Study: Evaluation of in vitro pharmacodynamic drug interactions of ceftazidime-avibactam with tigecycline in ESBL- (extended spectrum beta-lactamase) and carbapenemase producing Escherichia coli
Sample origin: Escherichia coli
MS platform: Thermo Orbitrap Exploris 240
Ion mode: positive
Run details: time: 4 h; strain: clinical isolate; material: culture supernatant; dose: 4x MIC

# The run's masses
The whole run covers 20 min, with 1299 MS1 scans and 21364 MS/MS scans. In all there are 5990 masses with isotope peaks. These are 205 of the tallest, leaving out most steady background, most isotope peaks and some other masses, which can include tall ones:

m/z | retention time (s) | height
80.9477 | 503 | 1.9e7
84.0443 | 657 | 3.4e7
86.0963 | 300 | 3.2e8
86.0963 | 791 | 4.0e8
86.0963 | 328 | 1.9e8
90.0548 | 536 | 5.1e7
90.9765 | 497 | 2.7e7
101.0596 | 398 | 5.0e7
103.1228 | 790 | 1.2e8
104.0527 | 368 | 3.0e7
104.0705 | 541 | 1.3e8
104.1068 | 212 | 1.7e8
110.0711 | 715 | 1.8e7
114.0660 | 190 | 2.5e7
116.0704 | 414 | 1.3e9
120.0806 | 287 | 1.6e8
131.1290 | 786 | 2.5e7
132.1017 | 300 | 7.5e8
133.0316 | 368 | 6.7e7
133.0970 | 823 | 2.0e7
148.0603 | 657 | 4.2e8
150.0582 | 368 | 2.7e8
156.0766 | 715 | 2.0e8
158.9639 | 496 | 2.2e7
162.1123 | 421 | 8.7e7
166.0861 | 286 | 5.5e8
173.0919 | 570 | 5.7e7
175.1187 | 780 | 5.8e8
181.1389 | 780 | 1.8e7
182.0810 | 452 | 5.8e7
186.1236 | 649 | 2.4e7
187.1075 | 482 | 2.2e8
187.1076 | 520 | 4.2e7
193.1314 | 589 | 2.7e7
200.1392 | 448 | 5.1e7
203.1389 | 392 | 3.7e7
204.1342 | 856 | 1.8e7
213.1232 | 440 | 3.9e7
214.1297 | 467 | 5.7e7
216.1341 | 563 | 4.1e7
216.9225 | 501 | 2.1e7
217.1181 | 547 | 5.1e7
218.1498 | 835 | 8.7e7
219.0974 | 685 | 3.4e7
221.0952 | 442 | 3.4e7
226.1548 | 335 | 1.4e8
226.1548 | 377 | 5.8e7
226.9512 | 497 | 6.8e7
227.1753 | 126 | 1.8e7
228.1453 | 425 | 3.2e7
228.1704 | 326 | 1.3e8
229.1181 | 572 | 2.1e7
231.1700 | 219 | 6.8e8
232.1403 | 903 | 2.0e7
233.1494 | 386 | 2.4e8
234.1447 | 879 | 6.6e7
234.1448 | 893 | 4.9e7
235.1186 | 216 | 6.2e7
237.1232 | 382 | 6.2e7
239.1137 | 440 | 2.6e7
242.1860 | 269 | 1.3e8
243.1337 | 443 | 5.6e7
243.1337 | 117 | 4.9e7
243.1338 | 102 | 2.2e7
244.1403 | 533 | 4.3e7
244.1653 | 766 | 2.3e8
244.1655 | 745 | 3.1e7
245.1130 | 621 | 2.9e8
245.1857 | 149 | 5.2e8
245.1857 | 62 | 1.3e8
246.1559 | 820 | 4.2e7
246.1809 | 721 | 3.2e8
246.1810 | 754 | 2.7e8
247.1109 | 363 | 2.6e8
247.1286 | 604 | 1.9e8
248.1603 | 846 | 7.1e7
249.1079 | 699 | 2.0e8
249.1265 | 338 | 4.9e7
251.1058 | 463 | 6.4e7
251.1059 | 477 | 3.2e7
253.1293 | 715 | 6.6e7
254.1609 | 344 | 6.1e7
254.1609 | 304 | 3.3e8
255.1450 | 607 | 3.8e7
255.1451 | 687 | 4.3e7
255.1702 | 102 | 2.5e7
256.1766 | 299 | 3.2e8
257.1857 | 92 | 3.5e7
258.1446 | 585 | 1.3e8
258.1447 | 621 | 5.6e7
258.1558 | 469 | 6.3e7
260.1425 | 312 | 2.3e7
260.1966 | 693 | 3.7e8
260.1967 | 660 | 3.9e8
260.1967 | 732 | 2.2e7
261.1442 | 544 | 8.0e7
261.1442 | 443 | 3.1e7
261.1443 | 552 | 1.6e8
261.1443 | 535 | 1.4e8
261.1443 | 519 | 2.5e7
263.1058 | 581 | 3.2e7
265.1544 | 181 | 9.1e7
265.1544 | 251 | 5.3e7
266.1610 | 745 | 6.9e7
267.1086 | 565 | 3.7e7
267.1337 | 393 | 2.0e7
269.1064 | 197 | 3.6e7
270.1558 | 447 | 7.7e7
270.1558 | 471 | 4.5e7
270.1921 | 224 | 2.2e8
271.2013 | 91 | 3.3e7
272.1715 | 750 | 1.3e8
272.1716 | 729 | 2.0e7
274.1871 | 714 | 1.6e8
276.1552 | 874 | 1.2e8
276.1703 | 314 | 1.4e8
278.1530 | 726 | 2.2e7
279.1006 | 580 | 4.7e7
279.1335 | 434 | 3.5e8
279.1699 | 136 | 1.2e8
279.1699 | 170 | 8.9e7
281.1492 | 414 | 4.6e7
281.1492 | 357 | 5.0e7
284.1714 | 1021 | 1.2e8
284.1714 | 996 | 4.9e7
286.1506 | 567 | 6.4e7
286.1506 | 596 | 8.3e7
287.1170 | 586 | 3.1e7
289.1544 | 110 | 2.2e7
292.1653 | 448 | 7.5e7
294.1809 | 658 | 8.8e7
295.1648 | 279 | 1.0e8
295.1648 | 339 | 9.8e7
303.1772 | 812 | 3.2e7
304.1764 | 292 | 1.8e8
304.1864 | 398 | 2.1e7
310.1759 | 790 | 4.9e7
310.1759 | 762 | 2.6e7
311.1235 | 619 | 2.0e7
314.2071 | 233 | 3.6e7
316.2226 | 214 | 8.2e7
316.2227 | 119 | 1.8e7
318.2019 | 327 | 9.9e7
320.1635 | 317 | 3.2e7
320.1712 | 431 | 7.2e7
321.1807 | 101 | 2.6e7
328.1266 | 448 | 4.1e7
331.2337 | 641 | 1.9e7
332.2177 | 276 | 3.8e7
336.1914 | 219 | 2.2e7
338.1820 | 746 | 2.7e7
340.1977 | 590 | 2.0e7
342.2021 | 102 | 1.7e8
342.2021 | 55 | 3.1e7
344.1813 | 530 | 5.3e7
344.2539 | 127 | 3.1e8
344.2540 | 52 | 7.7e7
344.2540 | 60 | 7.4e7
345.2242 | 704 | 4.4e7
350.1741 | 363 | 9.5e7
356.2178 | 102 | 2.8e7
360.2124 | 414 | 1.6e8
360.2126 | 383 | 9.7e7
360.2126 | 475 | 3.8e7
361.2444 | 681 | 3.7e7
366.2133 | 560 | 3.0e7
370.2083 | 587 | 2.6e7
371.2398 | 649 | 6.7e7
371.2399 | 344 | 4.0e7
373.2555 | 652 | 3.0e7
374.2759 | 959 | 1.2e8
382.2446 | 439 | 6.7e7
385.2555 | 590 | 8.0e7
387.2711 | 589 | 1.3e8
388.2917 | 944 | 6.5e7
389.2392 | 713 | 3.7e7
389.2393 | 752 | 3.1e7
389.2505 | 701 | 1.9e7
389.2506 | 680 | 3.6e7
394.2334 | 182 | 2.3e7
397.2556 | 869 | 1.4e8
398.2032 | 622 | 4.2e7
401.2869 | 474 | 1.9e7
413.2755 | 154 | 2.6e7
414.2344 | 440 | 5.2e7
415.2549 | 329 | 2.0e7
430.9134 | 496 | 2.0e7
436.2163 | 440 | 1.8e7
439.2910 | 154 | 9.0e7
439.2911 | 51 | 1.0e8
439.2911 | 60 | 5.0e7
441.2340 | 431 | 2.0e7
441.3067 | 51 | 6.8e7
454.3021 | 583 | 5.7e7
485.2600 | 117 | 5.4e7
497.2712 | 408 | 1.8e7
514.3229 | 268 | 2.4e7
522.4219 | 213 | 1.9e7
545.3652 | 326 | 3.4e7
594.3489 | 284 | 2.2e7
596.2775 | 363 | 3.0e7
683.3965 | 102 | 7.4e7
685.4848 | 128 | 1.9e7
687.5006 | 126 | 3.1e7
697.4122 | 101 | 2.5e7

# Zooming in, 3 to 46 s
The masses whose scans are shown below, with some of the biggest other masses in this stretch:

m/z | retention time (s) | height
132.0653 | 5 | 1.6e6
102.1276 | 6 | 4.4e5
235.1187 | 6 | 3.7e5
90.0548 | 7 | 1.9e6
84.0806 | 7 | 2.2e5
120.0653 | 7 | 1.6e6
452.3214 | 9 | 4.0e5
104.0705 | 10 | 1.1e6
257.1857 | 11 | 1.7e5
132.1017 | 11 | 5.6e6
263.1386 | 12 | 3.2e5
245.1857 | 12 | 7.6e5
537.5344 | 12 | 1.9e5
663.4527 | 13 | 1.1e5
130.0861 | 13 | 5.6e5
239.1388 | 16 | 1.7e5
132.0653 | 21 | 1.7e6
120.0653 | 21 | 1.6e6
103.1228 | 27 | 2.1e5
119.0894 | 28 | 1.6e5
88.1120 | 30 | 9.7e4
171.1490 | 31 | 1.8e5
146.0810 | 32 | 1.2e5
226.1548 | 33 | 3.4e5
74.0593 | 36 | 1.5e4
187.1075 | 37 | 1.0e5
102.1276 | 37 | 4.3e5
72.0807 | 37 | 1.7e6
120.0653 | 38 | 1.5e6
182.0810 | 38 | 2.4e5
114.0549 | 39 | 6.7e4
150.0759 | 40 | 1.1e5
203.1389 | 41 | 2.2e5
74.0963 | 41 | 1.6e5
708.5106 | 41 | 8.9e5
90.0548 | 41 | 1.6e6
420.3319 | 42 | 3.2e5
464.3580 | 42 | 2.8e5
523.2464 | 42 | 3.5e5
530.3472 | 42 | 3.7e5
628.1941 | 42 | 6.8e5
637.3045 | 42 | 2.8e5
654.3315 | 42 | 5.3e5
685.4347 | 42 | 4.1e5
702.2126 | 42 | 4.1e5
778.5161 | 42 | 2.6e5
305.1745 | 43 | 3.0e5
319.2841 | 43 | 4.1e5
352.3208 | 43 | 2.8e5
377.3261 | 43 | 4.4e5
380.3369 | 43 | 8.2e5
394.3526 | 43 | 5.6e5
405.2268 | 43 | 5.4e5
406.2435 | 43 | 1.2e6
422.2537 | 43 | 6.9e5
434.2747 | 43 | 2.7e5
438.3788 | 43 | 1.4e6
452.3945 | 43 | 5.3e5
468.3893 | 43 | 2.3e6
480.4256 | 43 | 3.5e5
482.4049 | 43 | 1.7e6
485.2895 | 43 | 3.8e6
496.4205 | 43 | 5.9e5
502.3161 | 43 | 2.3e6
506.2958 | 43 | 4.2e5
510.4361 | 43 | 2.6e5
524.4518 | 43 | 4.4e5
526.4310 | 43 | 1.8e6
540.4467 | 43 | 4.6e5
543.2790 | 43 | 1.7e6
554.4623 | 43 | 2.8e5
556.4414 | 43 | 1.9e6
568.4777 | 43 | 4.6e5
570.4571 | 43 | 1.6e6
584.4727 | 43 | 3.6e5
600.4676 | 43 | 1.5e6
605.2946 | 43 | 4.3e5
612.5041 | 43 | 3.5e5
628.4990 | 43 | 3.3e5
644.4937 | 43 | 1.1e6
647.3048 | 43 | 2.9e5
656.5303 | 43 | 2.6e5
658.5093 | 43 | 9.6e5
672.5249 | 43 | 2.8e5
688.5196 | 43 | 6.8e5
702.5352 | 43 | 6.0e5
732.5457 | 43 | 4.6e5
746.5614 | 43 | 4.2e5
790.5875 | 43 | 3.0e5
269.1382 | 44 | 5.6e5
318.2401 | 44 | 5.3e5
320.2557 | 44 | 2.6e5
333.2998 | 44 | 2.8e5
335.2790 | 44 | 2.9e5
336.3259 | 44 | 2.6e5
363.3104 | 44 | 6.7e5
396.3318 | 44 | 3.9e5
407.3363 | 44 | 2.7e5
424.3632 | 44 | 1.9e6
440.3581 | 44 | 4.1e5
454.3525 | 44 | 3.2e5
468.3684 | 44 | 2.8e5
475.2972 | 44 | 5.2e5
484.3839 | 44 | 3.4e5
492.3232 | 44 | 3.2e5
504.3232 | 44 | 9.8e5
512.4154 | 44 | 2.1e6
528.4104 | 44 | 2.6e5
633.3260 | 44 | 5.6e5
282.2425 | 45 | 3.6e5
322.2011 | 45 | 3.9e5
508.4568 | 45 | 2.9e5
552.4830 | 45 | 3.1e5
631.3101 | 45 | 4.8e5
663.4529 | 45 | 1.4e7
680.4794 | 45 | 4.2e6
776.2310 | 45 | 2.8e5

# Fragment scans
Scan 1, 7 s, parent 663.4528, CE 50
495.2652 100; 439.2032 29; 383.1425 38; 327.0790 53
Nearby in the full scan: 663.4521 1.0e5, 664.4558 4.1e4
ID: Likely Tris(2,4-di-tert-butylphenyl)phosphate, CC(C)(C)c1ccc(OP(=O)(Oc2ccc(C(C)(C)C)cc2C(C)(C)C)Oc2ccc(C(C)(C)C)cc2C(C)(C)C)c(C(C)(C)C)c1 or a close isomer (C42H63O4P, [M+H]+).
Structure candidates for C42H63O4P [M+H]+, most likely first:
  0.29 Tris(2,4-di-tert-butylphenyl)phosphate, CC(C)(C)c1ccc(OP(=O)(Oc2ccc(C(C)(C)C)cc2C(C)(C)C)Oc2ccc(C(C)(C)C)cc2C(C)(C)C)c(C(C)(C)C)c1
  0.04 tris[2-(2,4,4-trimethylpentan-2-yl)phenyl] phosphate, CC(C)(C)CC(C)(C)c1ccccc1OP(=O)(Oc1ccccc1C(C)(C)CC(C)(C)C)Oc1ccccc1C(C)(C)CC(C)(C)C
  0.67 none of these
Annotated peaks:
  439.2032 C26H32O4P+
  495.2652 C30H40O4P+

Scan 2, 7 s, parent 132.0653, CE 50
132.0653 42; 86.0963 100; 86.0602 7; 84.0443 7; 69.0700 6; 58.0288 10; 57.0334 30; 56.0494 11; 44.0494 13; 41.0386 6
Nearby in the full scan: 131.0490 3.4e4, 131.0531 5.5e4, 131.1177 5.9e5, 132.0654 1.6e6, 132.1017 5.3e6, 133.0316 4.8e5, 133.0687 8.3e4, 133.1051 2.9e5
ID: The ion is C5H10NO3+. Some main peaks are unassigned, so the spectrum may be mixed. The spectrum may be mixed.

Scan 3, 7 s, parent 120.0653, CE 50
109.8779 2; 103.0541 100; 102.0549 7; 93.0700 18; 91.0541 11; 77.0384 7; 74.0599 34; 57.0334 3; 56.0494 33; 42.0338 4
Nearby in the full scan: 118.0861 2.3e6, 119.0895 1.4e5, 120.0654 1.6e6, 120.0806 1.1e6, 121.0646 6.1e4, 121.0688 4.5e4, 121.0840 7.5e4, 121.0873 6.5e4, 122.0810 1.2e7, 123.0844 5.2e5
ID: The ion is C4H10NO3+.

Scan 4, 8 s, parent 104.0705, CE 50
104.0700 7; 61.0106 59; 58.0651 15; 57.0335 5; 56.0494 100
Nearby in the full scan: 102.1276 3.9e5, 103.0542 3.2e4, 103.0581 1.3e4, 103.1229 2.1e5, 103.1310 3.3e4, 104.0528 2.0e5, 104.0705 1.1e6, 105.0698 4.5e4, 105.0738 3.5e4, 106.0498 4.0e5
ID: C4H10NO2+; most likely C4H9NO2 as [M+H]+. No structure assigned.
Structure candidates for C4H9NO2 [M+H]+, most likely first:
  0.11 (3-aminooxetan-3-yl)methanol, NC1(CO)COC1
  0.89 none of these
Annotated peaks:
  56.0494 C3H6N+
  57.0335 C3H5O+
  58.0651 C3H8N+
  104.0700 C4H10NO2+ precursor

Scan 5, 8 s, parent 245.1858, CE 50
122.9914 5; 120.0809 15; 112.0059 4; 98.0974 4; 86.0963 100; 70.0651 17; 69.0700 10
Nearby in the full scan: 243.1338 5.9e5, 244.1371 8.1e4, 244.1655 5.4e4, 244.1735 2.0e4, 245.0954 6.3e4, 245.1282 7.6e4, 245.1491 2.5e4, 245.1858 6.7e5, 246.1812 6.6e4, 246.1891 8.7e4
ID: Tentatively H-Leu-Ile-OH, CCC(C)C(NC(=O)C(N)CC(C)C)C(=O)O or a related isomer (C12H24N2O3, [M+H]+).
Annotated peaks:
  69.0700 C5H9+
  70.0651 C4H8N+
  86.0963 C5H12N+
  98.0974 C6H12N+
  120.0809 C8H10N+

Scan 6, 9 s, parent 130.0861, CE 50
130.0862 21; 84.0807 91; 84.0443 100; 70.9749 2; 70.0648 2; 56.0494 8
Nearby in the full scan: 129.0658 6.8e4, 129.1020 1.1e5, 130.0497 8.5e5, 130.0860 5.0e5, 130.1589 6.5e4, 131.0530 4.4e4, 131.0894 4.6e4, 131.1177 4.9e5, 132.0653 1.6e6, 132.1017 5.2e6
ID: [M+H]+ of C6H11NO2; best candidate, uncertain: Pipecolic acid, O=C(O)C1CCCCN1. The spectrum may be mixed.
Structure candidates for C6H11NO2 [M+H]+, most likely first:
  0.70 Pipecolic acid, O=C(O)C1CCCCN1
  0.30 none of these
Annotated peaks:
  56.0494 C3H6N+
  84.0443 C4H6NO+
  84.0807 C5H10N+
  130.0862 C6H12NO2+ precursor

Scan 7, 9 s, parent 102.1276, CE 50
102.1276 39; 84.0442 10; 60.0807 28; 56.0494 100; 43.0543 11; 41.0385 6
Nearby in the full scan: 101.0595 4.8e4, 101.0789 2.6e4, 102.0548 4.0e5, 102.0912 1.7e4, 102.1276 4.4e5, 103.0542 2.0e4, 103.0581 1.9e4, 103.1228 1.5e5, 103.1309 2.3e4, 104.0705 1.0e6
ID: C6H16N+; most likely C6H15N as [M+H]+. No structure assigned.

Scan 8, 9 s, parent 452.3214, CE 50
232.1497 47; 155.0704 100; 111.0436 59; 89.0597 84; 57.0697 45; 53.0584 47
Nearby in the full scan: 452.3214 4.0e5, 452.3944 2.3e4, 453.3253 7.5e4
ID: Likely Bis[2-(2-butoxyethoxy)ethyl] hexandioate, CCCCOCCOCCOC(=O)CCCCC(=O)OCCOCCOCCCC or a close isomer (C22H42O8, [M+NH4]+).
Structure candidates for C22H42O8 [M+NH4]+, most likely first:
  0.36 Bis[2-(2-butoxyethoxy)ethyl] hexandioate, CCCCOCCOCCOC(=O)CCCCC(=O)OCCOCCOCCCC
  0.04 bis[2-[2-(2-methylpropoxy)ethoxy]ethyl] hexanedioate, CC(C)COCCOCCOC(=O)CCCCC(=O)OCCOCCOCC(C)C
  0.60 none of these
Annotated peaks:
  57.0697 C4H9+
  89.0597 C4H9O2+
  111.0436 C6H7O2+
  155.0704 C8H11O3+

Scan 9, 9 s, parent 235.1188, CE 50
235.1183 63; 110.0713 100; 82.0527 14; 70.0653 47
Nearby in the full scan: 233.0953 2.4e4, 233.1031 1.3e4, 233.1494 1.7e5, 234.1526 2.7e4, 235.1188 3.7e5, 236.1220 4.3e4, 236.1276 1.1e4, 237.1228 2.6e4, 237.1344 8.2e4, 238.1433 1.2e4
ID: Likely Cyclo(his-pro), O=C1C(Cc2cnc[nH]2)N=C(O)C2CCCN12 (C11H14N4O2, [M+H]+).
Structure candidates for C11H14N4O2 [M+H]+, most likely first:
  0.85 Cyclo(his-pro), O=C1C(Cc2cnc[nH]2)N=C(O)C2CCCN12
  0.15 none of these
Annotated peaks:
  70.0653 C4H8N+ pyrrolinium (proline/pyrrolidine immonium)
  110.0713 C5H8N3+ histidine immonium
  235.1183 C11H15N4O2+ precursor

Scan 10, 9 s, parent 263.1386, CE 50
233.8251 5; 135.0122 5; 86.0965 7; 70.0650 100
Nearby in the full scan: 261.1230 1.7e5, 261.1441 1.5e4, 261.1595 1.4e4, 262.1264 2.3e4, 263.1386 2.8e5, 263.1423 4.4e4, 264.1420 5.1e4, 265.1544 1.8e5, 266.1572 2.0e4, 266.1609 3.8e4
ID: Tentative composition C14H19N2O3+.
Structure candidates for C14H18N2O3 [M+H]+, most likely first:
  0.29 Prolylyphenylalanine, O=C(O)C(Cc1ccccc1)NC(=O)C1CCCN1
  0.71 none of these
Annotated peaks:
  70.0650 C4H8N+
  86.0965 C5H12N+

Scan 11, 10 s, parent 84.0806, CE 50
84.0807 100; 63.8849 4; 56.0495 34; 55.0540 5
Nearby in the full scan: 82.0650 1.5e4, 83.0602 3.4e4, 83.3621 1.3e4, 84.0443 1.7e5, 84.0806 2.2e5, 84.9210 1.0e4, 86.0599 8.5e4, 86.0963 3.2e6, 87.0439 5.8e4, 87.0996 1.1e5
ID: C5H10N+; most likely C5H9N as [M+H]+. No structure assigned.
Structure candidates for C5H9N [M+H]+, most likely first:
  0.08 Pentanenitrile, CCCCC#N
  0.03 2-Methylbutyronitrile, CCC(C)C#N
  0.89 none of these
Annotated peaks:
  55.0540 C4H7+
  56.0495 C3H6N+
  84.0807 C5H10N+ precursor

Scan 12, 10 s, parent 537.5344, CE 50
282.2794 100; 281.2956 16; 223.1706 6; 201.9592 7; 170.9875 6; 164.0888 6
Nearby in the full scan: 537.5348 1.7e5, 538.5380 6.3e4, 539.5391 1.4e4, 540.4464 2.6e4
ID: Tentative composition C34H69N2O2+.
Structure candidates for C34H68N2O2 [M+H]+, most likely first:
  0.46 N-[2-(hexadecanoylamino)ethyl]hexadecanamide, CCCCCCCCCCCCCCCC(=O)NCCNC(=O)CCCCCCCCCCCCCCC
  0.05 2-hexyl-N-[2-(2-hexyldecanoylamino)ethyl]decanamide, CCCCCCCCC(CCCCCC)C(=O)NCCNC(=O)C(CCCCCC)CCCCCCCC
  0.49 none of these
Annotated peaks:
  281.2956 C18H37N2+
  282.2794 C18H36NO+

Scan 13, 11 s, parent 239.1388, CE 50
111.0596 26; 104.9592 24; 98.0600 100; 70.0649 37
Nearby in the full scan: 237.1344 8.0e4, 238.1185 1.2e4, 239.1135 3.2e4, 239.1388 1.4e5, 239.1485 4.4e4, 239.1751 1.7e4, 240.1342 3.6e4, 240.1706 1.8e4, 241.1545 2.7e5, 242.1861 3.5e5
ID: C12H19N2O3+; most likely C12H18N2O3 as [M+H]+. No structure assigned.
Annotated peaks:
  70.0649 C4H8N+
  98.0600 C5H8NO+

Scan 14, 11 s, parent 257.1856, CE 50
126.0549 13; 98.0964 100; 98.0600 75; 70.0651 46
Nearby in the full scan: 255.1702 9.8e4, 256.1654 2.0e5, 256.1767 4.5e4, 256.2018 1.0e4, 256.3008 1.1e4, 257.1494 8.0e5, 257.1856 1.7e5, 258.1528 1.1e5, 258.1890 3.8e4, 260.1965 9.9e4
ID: Tentative composition C13H25N2O3+. The spectrum may be mixed.
Annotated peaks:
  70.0651 C4H8N+
  98.0600 C5H8NO+
  98.0964 C6H12N+
  126.0549 C6H8NO2+

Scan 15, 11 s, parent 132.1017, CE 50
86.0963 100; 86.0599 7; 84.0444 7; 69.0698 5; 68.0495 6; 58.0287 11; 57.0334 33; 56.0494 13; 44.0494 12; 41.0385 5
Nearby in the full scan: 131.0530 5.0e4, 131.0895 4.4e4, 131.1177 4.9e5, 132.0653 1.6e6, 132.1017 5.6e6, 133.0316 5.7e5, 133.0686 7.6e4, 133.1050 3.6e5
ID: Likely Leucine, CC(C)CC(N)C(=O)O or a close isomer (C6H13NO2, [M+H]+).
Annotated peaks:
  41.0385 C3H5+
  44.0494 C2H6N+
  56.0494 C3H6N+
  57.0334 C3H5O+
  58.0287 C2H4NO+
  68.0495 C4H6N+
  69.0698 C5H9+
  84.0444 C4H6NO+
  86.0599 C4H8NO+
  86.0963 C5H12N+

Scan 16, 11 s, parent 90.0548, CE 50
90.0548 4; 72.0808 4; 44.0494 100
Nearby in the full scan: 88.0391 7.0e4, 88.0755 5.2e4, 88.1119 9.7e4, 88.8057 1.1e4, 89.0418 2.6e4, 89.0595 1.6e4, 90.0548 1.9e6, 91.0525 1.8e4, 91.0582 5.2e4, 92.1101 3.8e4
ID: [M+H]+ of C3H7NO2; best candidate, uncertain: Alanine, CC(N)C(=O)O.
Structure candidates for C3H7NO2 [M+H]+, most likely first:
  0.51 Alanine, CC(N)C(=O)O
  0.13 Sarcosine, CNCC(=O)O
  0.36 none of these
Annotated peaks:
  44.0494 C2H6N+
  90.0548 C3H8NO2+ precursor

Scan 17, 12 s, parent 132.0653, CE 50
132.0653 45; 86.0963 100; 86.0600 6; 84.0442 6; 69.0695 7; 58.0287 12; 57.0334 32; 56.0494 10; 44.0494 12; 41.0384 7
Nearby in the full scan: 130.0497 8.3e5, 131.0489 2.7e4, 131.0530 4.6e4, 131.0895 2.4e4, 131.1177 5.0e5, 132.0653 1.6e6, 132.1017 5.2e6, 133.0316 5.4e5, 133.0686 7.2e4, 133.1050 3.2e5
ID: The ion is C5H10NO3+. The spectrum may be mixed.

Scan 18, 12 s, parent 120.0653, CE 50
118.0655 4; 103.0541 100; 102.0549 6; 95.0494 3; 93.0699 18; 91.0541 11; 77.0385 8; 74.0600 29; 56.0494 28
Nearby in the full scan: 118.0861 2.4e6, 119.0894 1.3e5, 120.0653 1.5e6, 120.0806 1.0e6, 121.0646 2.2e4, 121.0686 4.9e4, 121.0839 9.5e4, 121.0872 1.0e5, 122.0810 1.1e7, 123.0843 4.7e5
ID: The ion is C4H10NO3+.

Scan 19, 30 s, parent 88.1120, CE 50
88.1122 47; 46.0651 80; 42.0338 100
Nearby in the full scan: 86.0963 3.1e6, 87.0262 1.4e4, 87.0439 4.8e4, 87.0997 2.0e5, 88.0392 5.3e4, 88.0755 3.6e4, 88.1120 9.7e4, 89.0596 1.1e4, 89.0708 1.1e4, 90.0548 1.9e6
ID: The ion is C5H14N+.

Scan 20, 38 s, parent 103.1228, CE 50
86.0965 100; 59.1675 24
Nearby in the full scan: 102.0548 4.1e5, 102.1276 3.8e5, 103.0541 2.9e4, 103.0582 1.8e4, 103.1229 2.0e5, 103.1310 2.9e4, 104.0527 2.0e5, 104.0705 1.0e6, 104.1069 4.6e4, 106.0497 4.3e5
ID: Likely Cadaverine, NCCCCCN (C5H14N2, [M+H]+). Class: Organonitrogen compounds. A better scan would help confirm this.
Structure candidates for C5H14N2 [M+H]+, most likely first:
  0.85 Cadaverine, NCCCCCN
  0.15 none of these
Annotated peaks:
  86.0965 C5H12N+

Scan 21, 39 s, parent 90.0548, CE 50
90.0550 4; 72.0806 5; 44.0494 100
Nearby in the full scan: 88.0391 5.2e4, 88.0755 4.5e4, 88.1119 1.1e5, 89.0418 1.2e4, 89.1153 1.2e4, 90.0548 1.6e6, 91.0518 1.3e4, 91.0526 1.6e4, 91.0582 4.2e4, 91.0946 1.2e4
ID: [M+H]+ of C3H7NO2; best candidate, uncertain: Alanine, CC(N)C(=O)O.
Structure candidates for C3H7NO2 [M+H]+, most likely first:
  0.51 Alanine, CC(N)C(=O)O
  0.13 Sarcosine, CNCC(=O)O
  0.36 none of these
Annotated peaks:
  44.0494 C2H6N+
  90.0550 C3H8NO2+ precursor

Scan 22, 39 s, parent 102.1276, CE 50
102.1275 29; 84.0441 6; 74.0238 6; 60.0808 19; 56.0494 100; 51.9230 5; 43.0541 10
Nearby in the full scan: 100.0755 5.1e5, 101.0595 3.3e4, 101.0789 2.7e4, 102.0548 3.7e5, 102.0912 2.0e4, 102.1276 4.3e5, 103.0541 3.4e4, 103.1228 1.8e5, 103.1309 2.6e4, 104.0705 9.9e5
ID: The ion is C6H16N+.

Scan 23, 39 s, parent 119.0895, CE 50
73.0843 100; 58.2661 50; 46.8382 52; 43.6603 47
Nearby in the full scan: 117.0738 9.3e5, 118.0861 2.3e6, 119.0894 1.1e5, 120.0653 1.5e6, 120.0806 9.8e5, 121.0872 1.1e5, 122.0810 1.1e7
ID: Tentative composition C5H12NO2+. The selected precursor is its M+1 isotope peak.

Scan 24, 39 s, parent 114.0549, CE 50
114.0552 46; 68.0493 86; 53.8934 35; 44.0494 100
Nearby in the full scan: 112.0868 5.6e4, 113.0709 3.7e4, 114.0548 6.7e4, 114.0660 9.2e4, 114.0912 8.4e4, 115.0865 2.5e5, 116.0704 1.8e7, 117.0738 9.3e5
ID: C5H8NO2+; most likely C5H7NO2 as [M+H]+. No structure assigned. The spectrum may be mixed.
Structure candidates for C5H7NO2 [M+H]+, most likely first:
  0.15 1-Pyrroline-5-carboxylic acid, O=C(O)C1CCC=N1
  0.04 Acetic acid, 2-(prop-2-ynylamino)-, C#CCNCC(=O)O
  0.04 2,5-Dihydro-1H-pyrrole-2-carboxylic acid, O=C(O)C1C=CCN1
  0.77 none of these
Annotated peaks:
  44.0494 C2H6N+
  68.0493 C4H6N+
  114.0552 C5H8NO2+ precursor

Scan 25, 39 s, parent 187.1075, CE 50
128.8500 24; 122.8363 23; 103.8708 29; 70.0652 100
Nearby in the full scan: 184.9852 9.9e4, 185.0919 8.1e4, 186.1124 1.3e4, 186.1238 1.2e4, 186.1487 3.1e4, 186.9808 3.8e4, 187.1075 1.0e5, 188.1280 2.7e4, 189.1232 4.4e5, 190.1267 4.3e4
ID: C8H15N2O3+; most likely C8H14N2O3 as [M+H]+. No structure assigned.
Structure candidates for C8H14N2O3 [M+H]+, most likely first:
  0.35 Alanyl-proline, CC(N)C(=O)N1CCCC1C(=O)O
  0.03 Methyl prolylglycinate, COC(=O)CNC(=O)C1CCCN1
  0.62 none of these
Annotated peaks:
  70.0652 C4H8N+

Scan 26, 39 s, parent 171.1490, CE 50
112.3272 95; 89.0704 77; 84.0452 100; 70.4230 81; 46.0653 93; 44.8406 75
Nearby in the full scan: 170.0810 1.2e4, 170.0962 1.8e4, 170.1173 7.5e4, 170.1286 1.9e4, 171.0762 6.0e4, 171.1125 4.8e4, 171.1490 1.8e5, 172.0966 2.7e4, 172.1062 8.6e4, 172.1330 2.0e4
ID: C9H19N2O+; most likely C9H18N2O as [M+H]+. No structure assigned.
Annotated peaks:
  46.0653 C2H8N+
  84.0452 C4H6NO+
  89.0704 C3H9N2O+

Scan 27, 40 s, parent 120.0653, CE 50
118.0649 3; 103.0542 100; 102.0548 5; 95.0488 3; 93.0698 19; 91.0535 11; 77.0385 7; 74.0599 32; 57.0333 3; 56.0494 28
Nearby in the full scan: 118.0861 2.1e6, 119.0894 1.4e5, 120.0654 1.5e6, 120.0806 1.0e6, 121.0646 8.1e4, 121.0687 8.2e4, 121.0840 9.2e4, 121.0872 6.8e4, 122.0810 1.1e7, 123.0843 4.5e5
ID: The ion is C4H10NO3+.

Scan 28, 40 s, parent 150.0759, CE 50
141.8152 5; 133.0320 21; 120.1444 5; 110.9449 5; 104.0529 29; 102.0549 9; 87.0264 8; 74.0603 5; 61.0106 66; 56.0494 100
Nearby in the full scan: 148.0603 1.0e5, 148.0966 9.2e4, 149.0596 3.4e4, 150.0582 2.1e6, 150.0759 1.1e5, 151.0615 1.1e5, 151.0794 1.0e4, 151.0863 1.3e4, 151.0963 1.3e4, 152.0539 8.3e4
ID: C5H12NO4+; most likely C5H11NO4 as [M+H]+. No structure assigned. Some main peaks are unassigned, so the spectrum may be mixed. The spectrum may be mixed.

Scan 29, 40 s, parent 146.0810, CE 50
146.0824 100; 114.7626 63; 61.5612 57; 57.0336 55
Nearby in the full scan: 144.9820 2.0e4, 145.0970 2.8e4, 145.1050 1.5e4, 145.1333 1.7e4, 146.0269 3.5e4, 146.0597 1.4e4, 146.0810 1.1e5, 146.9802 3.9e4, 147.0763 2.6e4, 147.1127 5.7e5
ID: The ion is C6H12NO3+. A better scan would help confirm this.

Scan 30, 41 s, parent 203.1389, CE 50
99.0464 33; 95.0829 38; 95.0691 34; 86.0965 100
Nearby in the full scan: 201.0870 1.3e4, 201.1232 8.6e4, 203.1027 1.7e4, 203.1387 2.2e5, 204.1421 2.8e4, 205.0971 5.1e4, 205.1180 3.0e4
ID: The ion is C9H19N2O3+.

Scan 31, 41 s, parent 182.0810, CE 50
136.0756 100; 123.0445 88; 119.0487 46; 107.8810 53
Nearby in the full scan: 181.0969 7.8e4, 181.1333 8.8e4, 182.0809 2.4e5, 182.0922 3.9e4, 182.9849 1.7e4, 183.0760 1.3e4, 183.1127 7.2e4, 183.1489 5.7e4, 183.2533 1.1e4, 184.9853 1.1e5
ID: Tentatively Tyrosine, NC(Cc1ccc(O)cc1)C(=O)O or a related isomer (C9H11NO3, [M+H]+).
Structure candidates for C9H11NO3 [M+H]+, most likely first:
  0.48 Tyrosine, NC(Cc1ccc(O)cc1)C(=O)O
  0.06 o-Tyrosine, NC(Cc1ccccc1O)C(=O)O
  0.46 none of these
Annotated peaks:
  119.0487 C8H7O+
  123.0445 C7H7O2+
  136.0756 C8H10NO+

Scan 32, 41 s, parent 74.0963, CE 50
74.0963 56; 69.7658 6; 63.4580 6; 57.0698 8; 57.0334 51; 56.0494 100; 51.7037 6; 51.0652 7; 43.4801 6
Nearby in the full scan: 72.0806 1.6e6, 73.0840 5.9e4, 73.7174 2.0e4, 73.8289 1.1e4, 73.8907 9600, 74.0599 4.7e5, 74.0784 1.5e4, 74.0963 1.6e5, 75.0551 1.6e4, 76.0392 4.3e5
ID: Tentative composition C4H12N+. The spectrum may be mixed.

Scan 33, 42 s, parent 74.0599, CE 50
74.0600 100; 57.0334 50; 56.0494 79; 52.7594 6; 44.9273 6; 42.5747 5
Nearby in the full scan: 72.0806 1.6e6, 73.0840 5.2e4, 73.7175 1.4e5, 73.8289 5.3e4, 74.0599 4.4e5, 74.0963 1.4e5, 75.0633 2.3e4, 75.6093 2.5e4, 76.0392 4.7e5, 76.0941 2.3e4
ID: The ion is C3H8NO+.
Structure candidates for C3H7NO [M+H]+, most likely first:
  0.28 2-aminoprop-2-en-1-ol, C=C(N)CO
  0.12 Propanamide, CCC(N)=O
  0.11 N-Methylacetamide, CNC(C)=O
  0.49 none of these
Annotated peaks:
  56.0494 C3H6N+
  57.0334 C3H5O+
  74.0600 C3H8NO+ precursor

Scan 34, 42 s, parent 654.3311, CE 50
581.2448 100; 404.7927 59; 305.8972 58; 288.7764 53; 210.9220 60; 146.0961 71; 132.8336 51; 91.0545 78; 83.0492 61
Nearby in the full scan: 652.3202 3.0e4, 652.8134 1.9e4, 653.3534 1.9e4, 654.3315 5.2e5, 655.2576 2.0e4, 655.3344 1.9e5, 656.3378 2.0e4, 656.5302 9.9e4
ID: Tentative composition C33H54NO8P2+. A better scan would help confirm this.

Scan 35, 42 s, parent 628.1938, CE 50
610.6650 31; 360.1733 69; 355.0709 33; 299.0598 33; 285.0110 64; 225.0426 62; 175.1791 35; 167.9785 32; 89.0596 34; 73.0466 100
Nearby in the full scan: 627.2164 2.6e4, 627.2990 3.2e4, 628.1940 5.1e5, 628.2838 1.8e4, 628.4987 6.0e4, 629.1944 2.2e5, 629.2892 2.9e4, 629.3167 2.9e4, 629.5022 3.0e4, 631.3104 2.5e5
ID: Likely siloxane background ion. A better scan would help confirm this.

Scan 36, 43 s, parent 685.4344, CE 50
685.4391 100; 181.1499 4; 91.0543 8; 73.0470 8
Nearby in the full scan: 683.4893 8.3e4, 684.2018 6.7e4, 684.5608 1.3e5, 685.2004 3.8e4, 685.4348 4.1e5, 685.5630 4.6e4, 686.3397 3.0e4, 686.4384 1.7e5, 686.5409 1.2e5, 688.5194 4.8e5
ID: The ion is C42H63NaO4P+. This ion alone may not settle the call.

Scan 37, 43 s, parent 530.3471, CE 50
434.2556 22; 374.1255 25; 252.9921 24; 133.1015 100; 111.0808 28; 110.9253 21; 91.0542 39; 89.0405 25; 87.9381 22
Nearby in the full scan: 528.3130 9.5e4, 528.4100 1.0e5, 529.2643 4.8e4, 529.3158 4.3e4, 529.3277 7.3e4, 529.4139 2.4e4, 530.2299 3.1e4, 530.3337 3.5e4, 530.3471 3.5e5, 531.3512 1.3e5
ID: Tentative composition C31H48NO6+.
Structure candidates for C31H47NO6 [M+H]+, most likely first:
  0.11 CCC(Cc1ccccc1)C(OC(=O)C1CCCCN1C(=O)C1(O)OC(C(C)C)CCC(C)C1=O)C(C)C
  0.89 none of these
Annotated peaks:
  91.0542 C7H7+
  111.0808 C7H11O+
  133.1015 C10H13+

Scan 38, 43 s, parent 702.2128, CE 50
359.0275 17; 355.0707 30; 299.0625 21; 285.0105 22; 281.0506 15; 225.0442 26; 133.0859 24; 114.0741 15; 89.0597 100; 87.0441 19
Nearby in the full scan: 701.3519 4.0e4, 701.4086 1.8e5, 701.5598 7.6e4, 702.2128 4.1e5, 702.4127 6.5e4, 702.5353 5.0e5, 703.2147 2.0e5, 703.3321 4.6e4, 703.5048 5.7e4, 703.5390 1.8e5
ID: Fragments with one fitting formula: 133.0859 C6H13O3+, 89.0597 C4H9O2+, 87.0441 C4H7O2+. Possible markers: 133.0859 (polyethylene glycol unit), 89.0597 (polyethylene glycol unit). Formula: undetermined. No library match. The spectrum may be mixed.

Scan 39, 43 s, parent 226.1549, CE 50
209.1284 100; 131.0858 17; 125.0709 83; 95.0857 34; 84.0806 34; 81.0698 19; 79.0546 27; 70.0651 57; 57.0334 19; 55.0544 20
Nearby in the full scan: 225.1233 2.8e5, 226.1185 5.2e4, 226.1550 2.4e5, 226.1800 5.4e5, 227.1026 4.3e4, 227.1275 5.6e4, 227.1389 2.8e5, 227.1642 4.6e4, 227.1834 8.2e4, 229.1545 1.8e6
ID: C11H20N3O2+; most likely C11H19N3O2 as [M+H]+. No structure assigned. Class: Carboxylic acids and derivatives. The spectrum may be mixed.
Annotated peaks:
  55.0544 C4H7+
  57.0334 C3H5O+
  70.0651 C4H8N+
  79.0546 C6H7+
  81.0698 C6H9+
  84.0806 C5H10N+
  95.0857 C7H11+
  125.0709 C6H9N2O+
  131.0858 C10H11+
  209.1284 C11H17N2O2+

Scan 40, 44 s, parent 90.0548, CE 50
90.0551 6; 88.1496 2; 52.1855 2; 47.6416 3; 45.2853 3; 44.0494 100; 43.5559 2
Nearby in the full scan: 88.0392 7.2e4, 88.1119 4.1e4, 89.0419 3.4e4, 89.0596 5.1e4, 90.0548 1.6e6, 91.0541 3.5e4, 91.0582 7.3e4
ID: C3H8NO2+; most likely C3H7NO2 as [M+H]+. No structure assigned. A better scan would help confirm this.
Structure candidates for C3H7NO2 [M+H]+, most likely first:
  0.31 Alanine, CC(N)C(=O)O
  0.69 none of these
Annotated peaks:
  44.0494 C2H6N+
  90.0551 C3H8NO2+ precursor

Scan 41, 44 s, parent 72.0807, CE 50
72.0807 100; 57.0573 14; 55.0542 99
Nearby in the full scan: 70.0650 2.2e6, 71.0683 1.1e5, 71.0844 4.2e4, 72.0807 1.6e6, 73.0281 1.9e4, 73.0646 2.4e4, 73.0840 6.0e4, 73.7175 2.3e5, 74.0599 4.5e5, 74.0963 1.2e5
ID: The ion is C4H10N+. May be an in-source fragment.
Annotated peaks:
  55.0542 C4H7+
  72.0807 C4H10N+ precursor

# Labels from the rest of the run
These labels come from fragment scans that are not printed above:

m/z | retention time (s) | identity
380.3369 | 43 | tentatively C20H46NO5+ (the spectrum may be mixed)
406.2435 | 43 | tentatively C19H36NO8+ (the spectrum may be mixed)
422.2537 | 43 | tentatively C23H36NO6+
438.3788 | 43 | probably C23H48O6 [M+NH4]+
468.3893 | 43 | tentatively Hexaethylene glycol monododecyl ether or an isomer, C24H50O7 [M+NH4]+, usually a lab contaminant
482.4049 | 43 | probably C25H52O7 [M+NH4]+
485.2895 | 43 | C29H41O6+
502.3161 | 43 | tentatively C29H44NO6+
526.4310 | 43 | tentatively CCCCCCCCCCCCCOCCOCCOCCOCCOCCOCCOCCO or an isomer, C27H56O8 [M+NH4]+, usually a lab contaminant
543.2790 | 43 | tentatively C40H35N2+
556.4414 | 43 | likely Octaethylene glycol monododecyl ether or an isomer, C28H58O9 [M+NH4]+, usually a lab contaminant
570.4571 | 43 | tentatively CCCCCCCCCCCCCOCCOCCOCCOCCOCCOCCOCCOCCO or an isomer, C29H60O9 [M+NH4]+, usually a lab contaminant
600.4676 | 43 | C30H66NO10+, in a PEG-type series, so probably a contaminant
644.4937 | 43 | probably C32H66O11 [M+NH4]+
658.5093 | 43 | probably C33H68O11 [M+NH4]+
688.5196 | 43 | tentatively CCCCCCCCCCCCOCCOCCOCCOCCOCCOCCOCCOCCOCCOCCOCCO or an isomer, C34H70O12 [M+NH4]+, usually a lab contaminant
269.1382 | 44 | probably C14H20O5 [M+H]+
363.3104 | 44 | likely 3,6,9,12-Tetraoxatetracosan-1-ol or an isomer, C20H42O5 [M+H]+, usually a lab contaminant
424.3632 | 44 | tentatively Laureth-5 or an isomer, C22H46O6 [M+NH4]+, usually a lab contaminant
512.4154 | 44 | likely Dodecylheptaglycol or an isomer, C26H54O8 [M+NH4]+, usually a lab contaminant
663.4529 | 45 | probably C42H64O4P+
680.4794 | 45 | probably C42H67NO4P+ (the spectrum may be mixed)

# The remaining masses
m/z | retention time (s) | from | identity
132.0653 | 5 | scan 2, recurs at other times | probably C5H10NO3+ (the spectrum may be mixed) (perhaps background, or a peak's tail)
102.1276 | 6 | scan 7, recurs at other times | probably C6H15N [M+H]+ (perhaps background, or a peak's tail)
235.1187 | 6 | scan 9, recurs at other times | likely Cyclo(his-pro), C11H14N4O2 [M+H]+ (perhaps background, or a peak's tail)
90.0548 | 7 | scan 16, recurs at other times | tentatively Alanine, C3H7NO2 [M+H]+ (perhaps background, or a peak's tail)
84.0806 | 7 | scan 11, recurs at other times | probably C5H9N [M+H]+ (perhaps background, or a peak's tail)
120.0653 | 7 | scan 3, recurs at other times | probably C4H10NO3+ (perhaps background, or a peak's tail)
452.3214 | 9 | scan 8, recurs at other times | likely Bis[2-(2-butoxyethoxy)ethyl] hexandioate or an isomer, C22H42O8 [M+NH4]+, usually a lab contaminant (perhaps background, or a peak's tail)
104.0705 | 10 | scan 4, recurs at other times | probably C4H9NO2 [M+H]+ (perhaps background, or a peak's tail)
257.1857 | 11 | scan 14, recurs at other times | tentatively C13H25N2O3+ (the spectrum may be mixed) (perhaps background, or a peak's tail)
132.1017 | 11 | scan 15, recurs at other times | likely Leucine or an isomer, C6H13NO2 [M+H]+ (perhaps background, or a peak's tail)
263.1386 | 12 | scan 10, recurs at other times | tentatively C14H19N2O3+ (perhaps background, or a peak's tail)
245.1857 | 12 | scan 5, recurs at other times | tentatively H-Leu-Ile-OH or an isomer, C12H24N2O3 [M+H]+ (perhaps background, or a peak's tail)
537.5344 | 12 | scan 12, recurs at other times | tentatively C34H69N2O2+ (perhaps background, or a peak's tail)
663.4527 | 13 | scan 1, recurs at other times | likely Tris(2,4-di-tert-butylphenyl)phosphate or an isomer, C42H63O4P [M+H]+, usually a lab contaminant (perhaps background, or a peak's tail)
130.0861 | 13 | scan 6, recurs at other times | tentatively Pipecolic acid, C6H11NO2 [M+H]+ (the spectrum may be mixed) (perhaps background, or a peak's tail)
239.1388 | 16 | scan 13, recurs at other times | probably C12H18N2O3 [M+H]+ (perhaps background, or a peak's tail)
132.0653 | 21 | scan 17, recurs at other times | probably C5H10NO3+ (the spectrum may be mixed) (perhaps background, or a peak's tail)
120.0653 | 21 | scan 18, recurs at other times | probably C4H10NO3+ (perhaps background, or a peak's tail)
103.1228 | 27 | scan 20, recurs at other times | likely Cadaverine, C5H14N2 [M+H]+ (perhaps background, or a peak's tail)
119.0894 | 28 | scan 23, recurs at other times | perhaps an isotope peak of C5H12NO2+ (perhaps background, or a peak's tail)
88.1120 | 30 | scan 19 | probably C5H14N+
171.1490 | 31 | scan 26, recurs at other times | probably C9H18N2O [M+H]+ (perhaps background, or a peak's tail)
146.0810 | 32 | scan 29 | probably C6H12NO3+
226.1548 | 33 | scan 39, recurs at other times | probably C11H19N3O2 [M+H]+ (the spectrum may be mixed) (perhaps background, or a peak's tail)
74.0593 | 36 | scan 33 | C3H8NO+
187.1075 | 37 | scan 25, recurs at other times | probably C8H14N2O3 [M+H]+ (perhaps background, or a peak's tail)
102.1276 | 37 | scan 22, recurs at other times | probably C6H16N+ (perhaps background, or a peak's tail)
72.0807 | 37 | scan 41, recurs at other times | C4H10N+ (perhaps background, or a peak's tail)
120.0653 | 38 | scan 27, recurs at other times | probably C4H10NO3+ (perhaps background, or a peak's tail)
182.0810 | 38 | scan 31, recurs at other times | tentatively Tyrosine or an isomer, C9H11NO3 [M+H]+ (perhaps background, or a peak's tail)
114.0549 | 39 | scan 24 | probably C5H7NO2 [M+H]+ (the spectrum may be mixed)
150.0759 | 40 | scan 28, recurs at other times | probably C5H11NO4 [M+H]+ (the spectrum may be mixed) (perhaps background, or a peak's tail)
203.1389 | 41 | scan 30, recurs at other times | probably C9H19N2O3+ (perhaps background, or a peak's tail)
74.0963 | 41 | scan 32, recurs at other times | tentatively C4H12N+ (the spectrum may be mixed) (perhaps background, or a peak's tail)
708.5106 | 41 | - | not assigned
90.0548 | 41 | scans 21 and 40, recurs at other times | tentatively Alanine, C3H7NO2 [M+H]+ (perhaps background, or a peak's tail)
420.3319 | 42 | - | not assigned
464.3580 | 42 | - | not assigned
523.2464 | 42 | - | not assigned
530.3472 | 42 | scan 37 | tentatively C31H48NO6+
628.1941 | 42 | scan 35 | probably a siloxane background ion
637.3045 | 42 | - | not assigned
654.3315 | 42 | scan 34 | tentatively C33H54NO8P2+
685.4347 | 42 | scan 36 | probably C42H63NaO4P+
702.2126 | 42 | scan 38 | not assigned
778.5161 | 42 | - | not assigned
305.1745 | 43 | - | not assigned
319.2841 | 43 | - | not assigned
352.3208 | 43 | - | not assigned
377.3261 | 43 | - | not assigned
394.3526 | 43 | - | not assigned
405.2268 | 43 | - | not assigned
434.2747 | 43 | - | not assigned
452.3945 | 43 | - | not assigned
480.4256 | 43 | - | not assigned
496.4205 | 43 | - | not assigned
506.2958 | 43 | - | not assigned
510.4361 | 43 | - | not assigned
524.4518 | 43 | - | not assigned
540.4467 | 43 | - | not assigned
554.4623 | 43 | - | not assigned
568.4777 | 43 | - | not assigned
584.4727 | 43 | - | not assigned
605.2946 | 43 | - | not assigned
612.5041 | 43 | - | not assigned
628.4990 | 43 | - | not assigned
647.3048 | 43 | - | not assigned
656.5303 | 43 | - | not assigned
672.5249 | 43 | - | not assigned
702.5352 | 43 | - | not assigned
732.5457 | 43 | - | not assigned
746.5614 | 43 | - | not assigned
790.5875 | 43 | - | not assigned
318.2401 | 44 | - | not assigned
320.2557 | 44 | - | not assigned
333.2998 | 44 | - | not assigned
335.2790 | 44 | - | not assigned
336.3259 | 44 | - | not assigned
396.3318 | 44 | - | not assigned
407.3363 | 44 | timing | probably [M+H]+ of the molecule that gives 424.3632 (tentatively Laureth-5 or an isomer), usually a lab contaminant
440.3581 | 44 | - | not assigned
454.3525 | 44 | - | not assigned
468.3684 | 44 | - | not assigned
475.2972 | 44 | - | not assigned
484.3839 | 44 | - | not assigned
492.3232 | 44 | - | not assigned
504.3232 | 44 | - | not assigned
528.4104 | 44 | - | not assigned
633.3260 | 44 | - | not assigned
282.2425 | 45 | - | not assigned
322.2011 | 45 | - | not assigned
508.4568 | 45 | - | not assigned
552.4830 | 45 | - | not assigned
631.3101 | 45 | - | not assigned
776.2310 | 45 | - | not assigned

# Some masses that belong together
- At 44 s, 2 masses probably come from one molecule, tentatively Laureth-5 or an isomer (C22H46O6), usually a lab contaminant: 424.3632 [M+NH4]+ and 407.3363 [M+H]+.